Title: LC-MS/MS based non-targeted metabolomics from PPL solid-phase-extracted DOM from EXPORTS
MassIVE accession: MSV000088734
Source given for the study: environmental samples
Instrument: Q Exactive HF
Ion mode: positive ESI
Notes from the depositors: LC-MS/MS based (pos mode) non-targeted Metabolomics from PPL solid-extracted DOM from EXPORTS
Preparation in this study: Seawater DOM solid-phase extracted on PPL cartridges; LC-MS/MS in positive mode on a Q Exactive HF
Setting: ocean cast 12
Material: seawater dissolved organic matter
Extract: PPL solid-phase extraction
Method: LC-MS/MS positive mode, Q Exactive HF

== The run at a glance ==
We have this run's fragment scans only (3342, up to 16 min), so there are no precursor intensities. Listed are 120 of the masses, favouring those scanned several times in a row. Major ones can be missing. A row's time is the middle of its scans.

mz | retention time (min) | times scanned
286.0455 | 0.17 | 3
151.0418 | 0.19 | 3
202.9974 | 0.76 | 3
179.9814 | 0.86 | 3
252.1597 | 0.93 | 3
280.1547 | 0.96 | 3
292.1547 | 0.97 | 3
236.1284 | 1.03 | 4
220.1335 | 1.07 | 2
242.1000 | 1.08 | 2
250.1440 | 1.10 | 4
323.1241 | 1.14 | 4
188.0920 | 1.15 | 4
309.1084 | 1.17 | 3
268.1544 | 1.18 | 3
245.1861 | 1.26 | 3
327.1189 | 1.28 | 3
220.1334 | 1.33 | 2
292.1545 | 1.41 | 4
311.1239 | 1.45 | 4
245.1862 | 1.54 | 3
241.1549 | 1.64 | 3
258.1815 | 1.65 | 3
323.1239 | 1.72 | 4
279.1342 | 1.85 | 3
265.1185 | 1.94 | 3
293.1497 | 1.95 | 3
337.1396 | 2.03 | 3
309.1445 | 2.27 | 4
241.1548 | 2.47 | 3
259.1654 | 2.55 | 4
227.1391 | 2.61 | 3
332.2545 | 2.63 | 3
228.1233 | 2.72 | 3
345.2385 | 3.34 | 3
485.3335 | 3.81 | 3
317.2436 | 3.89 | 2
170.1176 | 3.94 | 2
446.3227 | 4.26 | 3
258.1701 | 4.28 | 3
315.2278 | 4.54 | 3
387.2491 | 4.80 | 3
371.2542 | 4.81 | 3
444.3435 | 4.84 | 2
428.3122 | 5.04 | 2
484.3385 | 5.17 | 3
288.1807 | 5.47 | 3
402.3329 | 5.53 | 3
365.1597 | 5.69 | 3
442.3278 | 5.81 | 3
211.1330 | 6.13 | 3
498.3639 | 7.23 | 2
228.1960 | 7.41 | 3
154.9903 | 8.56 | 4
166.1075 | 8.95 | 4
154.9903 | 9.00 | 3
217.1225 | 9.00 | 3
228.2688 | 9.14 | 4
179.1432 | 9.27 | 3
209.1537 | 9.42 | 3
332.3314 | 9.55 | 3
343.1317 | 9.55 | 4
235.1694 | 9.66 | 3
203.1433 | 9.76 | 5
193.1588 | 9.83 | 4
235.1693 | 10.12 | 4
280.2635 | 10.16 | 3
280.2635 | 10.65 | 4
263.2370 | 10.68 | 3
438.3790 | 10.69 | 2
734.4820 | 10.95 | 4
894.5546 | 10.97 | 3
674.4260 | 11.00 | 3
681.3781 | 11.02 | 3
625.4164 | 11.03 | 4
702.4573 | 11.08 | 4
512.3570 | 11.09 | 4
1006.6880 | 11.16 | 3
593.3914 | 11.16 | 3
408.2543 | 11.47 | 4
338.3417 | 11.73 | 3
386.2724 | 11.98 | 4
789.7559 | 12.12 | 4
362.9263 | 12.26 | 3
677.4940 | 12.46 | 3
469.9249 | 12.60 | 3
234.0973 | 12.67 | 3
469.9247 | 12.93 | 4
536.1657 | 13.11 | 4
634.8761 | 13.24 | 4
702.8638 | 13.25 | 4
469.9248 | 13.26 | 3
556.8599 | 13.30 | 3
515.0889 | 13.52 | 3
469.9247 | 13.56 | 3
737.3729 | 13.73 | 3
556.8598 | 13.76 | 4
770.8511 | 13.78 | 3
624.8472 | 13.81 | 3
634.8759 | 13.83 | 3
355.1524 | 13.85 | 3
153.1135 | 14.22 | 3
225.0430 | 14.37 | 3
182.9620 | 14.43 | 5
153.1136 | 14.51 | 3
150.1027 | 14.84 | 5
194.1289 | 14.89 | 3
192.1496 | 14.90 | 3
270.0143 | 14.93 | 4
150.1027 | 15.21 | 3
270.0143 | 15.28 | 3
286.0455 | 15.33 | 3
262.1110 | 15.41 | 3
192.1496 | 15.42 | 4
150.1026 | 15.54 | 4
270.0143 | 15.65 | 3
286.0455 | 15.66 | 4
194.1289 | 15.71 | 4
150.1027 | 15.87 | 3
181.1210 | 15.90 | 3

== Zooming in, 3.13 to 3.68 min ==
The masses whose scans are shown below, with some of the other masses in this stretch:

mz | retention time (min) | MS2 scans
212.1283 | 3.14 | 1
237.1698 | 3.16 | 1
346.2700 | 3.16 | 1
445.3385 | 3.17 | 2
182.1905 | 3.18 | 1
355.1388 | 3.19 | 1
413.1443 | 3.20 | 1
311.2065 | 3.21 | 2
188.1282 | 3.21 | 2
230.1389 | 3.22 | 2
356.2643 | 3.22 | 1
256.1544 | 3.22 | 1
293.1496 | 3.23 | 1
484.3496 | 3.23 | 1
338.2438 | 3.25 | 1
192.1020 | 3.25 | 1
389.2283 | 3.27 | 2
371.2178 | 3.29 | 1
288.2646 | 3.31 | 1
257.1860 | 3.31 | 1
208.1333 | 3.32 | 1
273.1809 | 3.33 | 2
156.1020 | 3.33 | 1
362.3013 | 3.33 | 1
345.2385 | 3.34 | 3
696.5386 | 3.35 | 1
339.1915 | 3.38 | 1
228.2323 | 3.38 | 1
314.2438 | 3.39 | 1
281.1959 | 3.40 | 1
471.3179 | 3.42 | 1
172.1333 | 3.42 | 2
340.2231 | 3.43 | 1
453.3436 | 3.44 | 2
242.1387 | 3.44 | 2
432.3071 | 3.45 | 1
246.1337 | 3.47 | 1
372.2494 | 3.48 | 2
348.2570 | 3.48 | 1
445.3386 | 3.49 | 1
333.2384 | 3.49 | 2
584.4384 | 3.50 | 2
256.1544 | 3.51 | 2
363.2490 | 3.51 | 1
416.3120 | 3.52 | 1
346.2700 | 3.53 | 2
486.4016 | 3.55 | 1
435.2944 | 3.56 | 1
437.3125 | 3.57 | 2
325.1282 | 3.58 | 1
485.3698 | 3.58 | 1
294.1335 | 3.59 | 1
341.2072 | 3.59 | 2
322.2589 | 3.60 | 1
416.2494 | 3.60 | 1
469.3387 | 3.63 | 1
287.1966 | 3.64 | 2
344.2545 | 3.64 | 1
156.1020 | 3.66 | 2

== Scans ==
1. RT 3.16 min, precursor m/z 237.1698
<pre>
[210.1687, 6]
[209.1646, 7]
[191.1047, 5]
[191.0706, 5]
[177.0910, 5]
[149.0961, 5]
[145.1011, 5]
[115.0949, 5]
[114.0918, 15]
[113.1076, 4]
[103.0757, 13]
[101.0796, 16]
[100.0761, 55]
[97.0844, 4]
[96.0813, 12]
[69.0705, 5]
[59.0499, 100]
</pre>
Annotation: Likely formula C11H24O5 ([M+H]+, ion C11H25O5+). This scan alone may not settle the call.

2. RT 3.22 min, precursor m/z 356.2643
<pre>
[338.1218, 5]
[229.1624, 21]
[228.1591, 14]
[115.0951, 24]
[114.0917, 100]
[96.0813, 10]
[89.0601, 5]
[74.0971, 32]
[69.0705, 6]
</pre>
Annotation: By mass alone: 114.0917 C6H12NO+, 96.0813 C6H10N+, 74.0971 C4H12N+, 69.0705 C5H9+. No confident formula. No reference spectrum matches.

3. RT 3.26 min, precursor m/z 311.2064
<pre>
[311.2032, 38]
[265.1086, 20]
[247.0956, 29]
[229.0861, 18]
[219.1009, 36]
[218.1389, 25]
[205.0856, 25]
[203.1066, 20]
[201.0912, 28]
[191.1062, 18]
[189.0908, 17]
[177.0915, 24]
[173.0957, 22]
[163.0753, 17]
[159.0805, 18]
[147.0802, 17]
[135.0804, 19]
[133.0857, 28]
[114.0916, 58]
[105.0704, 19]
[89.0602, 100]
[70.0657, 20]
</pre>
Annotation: By mass alone: 114.0916 C6H12NO+, 105.0704 C8H9+, 89.0602 C4H9O2+, 70.0657 C4H8N+. No confident formula. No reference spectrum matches.

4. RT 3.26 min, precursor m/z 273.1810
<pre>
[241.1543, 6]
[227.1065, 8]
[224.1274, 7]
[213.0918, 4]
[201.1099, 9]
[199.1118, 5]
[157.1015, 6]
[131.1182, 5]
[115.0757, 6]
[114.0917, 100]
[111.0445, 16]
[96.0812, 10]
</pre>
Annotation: Fragments: 157.1015 C12H13+, 114.0917 C6H12NO+, 111.0445 C6H7O2+, 96.0812 C6H10N+. Likely formula C13H24N2O4 ([M+H]+, ion C13H25N2O4+). Likely class: Fatty Acyls.
Possible structures for C13H24N2O4 [M+H]+ (probability): NC(=O)CCCCCNC(=O)CCCCCC(=O)O (in silico), p=0.07 | COC(=O)CCCCC(=O)NCCCCCC(N)=O (in silico), p=0.05 | not listed, p=0.88

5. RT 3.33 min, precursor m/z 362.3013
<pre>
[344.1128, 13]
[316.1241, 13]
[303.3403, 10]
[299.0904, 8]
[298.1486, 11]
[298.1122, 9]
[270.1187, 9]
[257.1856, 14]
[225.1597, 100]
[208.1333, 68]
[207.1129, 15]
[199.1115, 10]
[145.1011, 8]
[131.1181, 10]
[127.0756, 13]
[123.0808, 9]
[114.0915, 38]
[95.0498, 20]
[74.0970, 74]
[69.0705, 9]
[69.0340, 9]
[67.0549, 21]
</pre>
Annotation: By mass alone: 127.0756 C7H11O2+, 114.0915 C6H12NO+, 95.0498 C6H7O+, 74.0970 C4H12N+, 67.0549 C5H7+. No confident formula. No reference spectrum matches.

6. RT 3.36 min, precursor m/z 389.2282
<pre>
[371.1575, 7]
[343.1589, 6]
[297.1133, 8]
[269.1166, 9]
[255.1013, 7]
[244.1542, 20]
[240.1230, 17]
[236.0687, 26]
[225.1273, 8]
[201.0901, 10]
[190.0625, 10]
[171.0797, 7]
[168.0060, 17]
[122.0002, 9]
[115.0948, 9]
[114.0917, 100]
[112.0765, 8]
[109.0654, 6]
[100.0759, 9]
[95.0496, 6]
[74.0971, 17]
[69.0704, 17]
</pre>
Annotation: Likely formula C18H32N2O7 ([M+H]+, ion C18H33N2O7+). This scan alone may not settle the call.

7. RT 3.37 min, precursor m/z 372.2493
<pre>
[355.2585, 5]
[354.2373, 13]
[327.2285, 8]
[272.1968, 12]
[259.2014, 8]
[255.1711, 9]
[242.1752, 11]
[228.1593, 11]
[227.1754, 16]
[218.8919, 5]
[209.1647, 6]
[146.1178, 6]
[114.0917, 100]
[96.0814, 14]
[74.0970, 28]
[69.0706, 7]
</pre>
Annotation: Peaks explained: 227.1754 C12H23N2O2+, 114.0917 C6H12NO+, 96.0814 C6H10N+, 74.0970 C4H12N+. Likely formula C18H33N3O5 ([M+H]+, ion C18H34N3O5+).

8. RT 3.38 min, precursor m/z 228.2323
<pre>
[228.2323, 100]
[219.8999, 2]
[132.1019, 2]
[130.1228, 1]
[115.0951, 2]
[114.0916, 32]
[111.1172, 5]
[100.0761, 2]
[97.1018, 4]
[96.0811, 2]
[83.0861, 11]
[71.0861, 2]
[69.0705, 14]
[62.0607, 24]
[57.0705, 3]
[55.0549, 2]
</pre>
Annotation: Likely formula C14H29NO ([M+H]+, ion C14H30NO+). This scan alone may not settle the call.
Possible structures for C14H29NO [M+H]+ (probability): N-dodecylacetamide, CCCCCCCCCCCCNC(C)=O, p=0.16 | Tetradecanamide, CCCCCCCCCCCCCC(N)=O, p=0.08 | N-dodecan-2-ylacetamide, CCCCCCCCCCC(C)NC(C)=O, p=0.04 | not listed, p=0.72

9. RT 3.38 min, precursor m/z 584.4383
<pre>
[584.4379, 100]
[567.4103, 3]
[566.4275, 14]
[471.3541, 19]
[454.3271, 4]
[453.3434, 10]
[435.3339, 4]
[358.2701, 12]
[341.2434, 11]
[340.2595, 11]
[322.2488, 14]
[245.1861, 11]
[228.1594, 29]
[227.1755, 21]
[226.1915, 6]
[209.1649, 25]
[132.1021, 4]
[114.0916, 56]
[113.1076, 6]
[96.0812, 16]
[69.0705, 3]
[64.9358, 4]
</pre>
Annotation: Peaks explained: 358.2701 C18H36N3O4+, 228.1594 C12H22NO3+, 227.1755 C12H23N2O2+, 209.1649 C12H21N2O+, 114.0916 C6H12NO+, 96.0812 C6H10N+. [M+H]+ of C30H57N5O6, probably NCCCCCC(=O)NCCCCCC(=O)NCCCCCC(=O)NCCCCCC(=O)NCCCCCC(=O)O. Likely class: Fatty Acyls.
Possible structures for C30H57N5O6 [M+H]+ (probability): NCCCCCC(=O)NCCCCCC(=O)NCCCCCC(=O)NCCCCCC(=O)NCCCCCC(=O)O, p=0.80 | not listed, p=0.20

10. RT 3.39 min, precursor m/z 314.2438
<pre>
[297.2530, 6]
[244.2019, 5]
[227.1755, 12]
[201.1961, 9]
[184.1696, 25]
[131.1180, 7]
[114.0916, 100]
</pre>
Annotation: Peaks explained: 227.1755 C12H23N2O2+, 184.1696 C11H22NO+, 114.0916 C6H12NO+. Likely formula C16H31N3O3 ([M+H]+, ion C16H32N3O3+).

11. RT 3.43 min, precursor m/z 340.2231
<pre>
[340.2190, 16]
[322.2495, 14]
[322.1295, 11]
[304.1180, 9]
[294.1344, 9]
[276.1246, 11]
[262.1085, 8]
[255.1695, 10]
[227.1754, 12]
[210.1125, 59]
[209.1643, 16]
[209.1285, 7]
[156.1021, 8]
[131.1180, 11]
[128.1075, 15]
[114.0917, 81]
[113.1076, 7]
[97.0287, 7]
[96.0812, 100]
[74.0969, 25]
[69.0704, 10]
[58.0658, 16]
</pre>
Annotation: Assigned product ions: 210.1125 C11H16NO3+, 128.1075 C7H14NO+, 114.0917 C6H12NO+, 96.0812 C6H10N+, 74.0969 C4H12N+, 58.0658 C3H8N+. Likely formula C17H29N3O4 ([M+H]+, ion C17H30N3O4+).
Possible structures for C17H29N3O4 [M+H]+ (probability): 6-[6-[[(Z)-4-oxopent-2-enoyl]amino]hexanoylamino]hexanamide, CC(=O)C=CC(=O)NCCCCCC(=O)NCCCCCC(N)=O, p=0.55 | not listed, p=0.45

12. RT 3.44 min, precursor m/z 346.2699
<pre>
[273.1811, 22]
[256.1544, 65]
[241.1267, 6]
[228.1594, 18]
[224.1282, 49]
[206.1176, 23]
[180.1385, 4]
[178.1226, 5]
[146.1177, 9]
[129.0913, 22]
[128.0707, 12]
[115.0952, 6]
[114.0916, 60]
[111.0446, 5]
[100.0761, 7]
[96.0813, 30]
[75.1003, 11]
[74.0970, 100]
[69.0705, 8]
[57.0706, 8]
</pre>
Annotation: Ion formula probably C17H36N3O4+. This scan alone may not settle the call.

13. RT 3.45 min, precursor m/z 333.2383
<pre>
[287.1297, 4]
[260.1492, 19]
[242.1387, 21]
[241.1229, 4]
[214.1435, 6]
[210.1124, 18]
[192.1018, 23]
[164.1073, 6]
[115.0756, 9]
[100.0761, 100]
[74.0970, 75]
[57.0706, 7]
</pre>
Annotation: Assigned ions: 260.1492 C12H22NO5+, 100.0761 C5H10NO+, 74.0970 C4H12N+. Ion formula probably C16H33N2O5+.

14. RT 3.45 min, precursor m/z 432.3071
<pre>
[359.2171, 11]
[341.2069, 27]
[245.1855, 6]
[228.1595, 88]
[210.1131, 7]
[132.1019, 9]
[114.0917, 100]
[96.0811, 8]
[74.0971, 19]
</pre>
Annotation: Assigned ions: 228.1595 C12H22NO3+, 132.1019 C6H14NO2+, 114.0917 C6H12NO+, 74.0971 C4H12N+. Ion formula probably C21H42N3O6+.

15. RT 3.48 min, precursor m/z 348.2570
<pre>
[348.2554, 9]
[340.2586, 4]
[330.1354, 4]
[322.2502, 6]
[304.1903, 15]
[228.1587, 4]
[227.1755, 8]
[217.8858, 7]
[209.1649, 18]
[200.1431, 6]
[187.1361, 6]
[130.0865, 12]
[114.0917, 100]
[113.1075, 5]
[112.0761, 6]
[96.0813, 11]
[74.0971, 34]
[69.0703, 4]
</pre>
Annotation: By mass alone: 130.0865 C6H12NO2+, 114.0917 C6H12NO+, 112.0761 C6H10NO+, 96.0813 C6H10N+, 74.0971 C4H12N+. Candidate ion formulas, none certain: C18H38NO3S+, score 0.42. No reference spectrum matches.

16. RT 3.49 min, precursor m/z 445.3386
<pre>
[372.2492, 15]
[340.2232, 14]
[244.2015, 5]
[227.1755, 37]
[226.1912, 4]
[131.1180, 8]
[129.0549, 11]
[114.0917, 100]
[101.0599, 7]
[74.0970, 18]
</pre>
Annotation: By mass alone: 131.1180 C6H15N2O+, 129.0549 C6H9O3+, 114.0917 C6H12NO+, 101.0599 C5H9O2+, 74.0970 C4H12N+. Candidate ion formulas, none certain: C22H45N4O5+, score 0.08. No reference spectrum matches.

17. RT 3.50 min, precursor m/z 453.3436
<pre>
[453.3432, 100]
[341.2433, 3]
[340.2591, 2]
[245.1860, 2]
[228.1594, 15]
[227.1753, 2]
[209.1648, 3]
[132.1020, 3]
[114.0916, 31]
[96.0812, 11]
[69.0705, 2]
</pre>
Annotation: [M+H]+ of C24H44N4O4, probably O=C1CCCCCNC(=O)CCCCCNC(=O)CCCCCNC(=O)CCCCCN1. Likely class: Lactams. This scan alone may not settle the call.
Possible structures for C24H44N4O4 [M+H]+ (probability): O=C1CCCCCNC(=O)CCCCCNC(=O)CCCCCNC(=O)CCCCCN1, p=0.73 | not listed, p=0.27

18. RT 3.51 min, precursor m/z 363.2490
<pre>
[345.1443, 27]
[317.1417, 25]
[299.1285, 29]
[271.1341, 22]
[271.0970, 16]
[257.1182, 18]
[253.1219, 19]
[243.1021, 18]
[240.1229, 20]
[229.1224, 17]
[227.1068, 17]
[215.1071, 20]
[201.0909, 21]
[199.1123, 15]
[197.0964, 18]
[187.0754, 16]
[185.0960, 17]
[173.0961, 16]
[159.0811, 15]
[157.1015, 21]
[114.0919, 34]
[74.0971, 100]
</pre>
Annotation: Ion formula probably C17H35N2O6+. This ion alone may not settle the call.

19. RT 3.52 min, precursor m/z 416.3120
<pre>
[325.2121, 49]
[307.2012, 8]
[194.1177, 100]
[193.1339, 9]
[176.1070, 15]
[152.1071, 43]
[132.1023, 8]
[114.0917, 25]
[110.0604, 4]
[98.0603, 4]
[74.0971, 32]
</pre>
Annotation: By mass alone: 152.1071 C9H14NO+, 132.1023 C6H14NO2+, 114.0917 C6H12NO+, 74.0971 C4H12N+. No confident formula. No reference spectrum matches.

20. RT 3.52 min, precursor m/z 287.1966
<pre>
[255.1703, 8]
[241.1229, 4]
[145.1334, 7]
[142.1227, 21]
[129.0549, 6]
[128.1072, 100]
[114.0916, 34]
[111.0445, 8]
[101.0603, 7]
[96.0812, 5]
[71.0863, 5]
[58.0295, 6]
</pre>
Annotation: Assigned product ions: 255.1703 C13H23N2O3+, 145.1334 C7H17N2O+, 142.1227 C8H16NO+, 128.1072 C7H14NO+, 114.0916 C6H12NO+, 111.0445 C6H7O2+. Likely formula C14H26N2O4 ([M+H]+, ion C14H27N2O4+).

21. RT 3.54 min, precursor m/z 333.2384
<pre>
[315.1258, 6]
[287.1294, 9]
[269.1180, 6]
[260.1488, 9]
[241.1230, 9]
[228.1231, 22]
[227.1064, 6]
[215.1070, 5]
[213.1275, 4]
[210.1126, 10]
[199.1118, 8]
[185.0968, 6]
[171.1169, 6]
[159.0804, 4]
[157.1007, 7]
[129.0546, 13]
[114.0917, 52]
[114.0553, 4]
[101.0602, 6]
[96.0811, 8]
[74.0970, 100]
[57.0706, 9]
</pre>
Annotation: By mass alone: 129.0546 C6H9O3+, 114.0917 C6H12NO+, 101.0602 C5H9O2+, 96.0811 C6H10N+, 74.0970 C4H12N+. Candidate ion formulas, none certain: C16H33N2O5+, score 0.33. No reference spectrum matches.

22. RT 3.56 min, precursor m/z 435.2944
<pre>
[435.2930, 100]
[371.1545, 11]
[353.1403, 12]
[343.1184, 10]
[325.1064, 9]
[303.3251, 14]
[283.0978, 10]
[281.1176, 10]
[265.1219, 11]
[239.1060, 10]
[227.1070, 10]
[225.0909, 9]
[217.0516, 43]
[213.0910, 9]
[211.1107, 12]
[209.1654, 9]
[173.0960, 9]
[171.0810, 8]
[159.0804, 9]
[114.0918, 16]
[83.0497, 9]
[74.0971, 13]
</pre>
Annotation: By mass alone: 114.0918 C6H12NO+, 83.0497 C5H7O+, 74.0971 C4H12N+. No confident formula. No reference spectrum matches.

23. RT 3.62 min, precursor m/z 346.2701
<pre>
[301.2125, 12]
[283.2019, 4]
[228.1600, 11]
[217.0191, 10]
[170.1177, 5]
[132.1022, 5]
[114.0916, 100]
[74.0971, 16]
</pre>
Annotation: Neutral losses: C2H7N to 301.2125. Ion formula probably C17H36N3O4+.

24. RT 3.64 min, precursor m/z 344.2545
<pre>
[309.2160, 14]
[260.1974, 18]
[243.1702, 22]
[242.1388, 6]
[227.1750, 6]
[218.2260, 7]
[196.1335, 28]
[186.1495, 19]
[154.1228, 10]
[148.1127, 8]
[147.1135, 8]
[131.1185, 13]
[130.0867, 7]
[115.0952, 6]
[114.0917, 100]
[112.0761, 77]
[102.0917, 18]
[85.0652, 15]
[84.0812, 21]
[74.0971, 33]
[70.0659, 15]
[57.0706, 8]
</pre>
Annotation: Assigned ions: 114.0917 C6H12NO+, 112.0761 C6H10NO+. Likely formula C17H33N3O4 ([M+H]+, ion C17H34N3O4+).

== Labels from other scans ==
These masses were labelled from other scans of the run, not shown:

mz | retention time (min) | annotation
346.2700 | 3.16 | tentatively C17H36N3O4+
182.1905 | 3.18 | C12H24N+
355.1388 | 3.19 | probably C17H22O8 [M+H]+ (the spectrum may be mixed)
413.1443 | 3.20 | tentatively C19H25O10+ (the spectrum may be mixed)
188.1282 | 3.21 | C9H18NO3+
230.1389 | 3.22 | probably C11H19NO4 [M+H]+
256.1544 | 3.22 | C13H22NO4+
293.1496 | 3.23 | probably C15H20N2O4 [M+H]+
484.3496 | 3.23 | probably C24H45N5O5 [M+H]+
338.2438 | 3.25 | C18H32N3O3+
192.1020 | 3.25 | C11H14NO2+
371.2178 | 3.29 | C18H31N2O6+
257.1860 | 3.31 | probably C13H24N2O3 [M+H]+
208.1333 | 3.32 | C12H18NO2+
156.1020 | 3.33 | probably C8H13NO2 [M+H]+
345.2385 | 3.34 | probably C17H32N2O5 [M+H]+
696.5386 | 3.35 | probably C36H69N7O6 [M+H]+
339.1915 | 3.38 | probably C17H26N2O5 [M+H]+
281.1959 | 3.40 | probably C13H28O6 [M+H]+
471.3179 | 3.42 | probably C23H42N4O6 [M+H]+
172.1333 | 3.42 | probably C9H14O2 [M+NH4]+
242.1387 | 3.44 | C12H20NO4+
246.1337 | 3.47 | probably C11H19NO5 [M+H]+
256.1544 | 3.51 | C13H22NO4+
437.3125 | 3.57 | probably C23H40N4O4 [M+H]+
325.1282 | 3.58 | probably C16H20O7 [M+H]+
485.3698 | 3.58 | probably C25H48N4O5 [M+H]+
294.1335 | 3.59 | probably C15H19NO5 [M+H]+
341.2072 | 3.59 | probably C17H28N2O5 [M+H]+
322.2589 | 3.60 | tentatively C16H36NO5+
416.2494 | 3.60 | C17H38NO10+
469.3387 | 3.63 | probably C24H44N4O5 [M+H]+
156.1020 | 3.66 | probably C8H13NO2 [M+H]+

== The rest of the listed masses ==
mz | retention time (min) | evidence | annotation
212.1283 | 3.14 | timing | probably [M+H-H2O]+ of the molecule that gives 230.1389 (C11H19NO4)
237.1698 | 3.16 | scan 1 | probably C11H24O5 [M+H]+
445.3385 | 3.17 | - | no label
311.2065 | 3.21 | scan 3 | no label
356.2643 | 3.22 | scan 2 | no label
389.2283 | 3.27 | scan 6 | probably C18H32N2O7 [M+H]+
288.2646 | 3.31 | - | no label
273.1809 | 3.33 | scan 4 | probably C13H24N2O4 [M+H]+
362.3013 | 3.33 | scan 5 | no label
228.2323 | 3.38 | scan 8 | probably C14H29NO [M+H]+
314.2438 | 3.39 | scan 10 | probably C16H31N3O3 [M+H]+
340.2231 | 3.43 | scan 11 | probably C17H29N3O4 [M+H]+
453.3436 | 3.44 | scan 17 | likely O=C1CCCCCNC(=O)CCCCCNC(=O)CCCCCNC(=O)CCCCCN1, C24H44N4O4 [M+H]+, usually a lab contaminant
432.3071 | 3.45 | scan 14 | tentatively C21H42N3O6+
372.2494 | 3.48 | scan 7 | probably C18H33N3O5 [M+H]+
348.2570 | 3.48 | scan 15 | no label
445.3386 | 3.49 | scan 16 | no label
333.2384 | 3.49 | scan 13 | tentatively C16H33N2O5+
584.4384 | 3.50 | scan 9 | likely NCCCCCC(=O)NCCCCCC(=O)NCCCCCC(=O)NCCCCCC(=O)NCCCCCC(=O)O, C30H57N5O6 [M+H]+, usually a lab contaminant
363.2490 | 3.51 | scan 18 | tentatively C17H35N2O6+
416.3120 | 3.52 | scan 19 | no label
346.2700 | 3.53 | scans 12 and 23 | tentatively C17H36N3O4+
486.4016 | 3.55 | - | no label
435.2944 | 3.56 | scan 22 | no label
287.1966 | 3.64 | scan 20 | probably C14H26N2O4 [M+H]+
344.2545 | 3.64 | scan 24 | probably C17H33N3O4 [M+H]+

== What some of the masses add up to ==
- At 3.22 min, 2 masses probably come from one molecule, C11H19NO4: 230.1389 [M+H]+ and 212.1283 [M+H-H2O]+.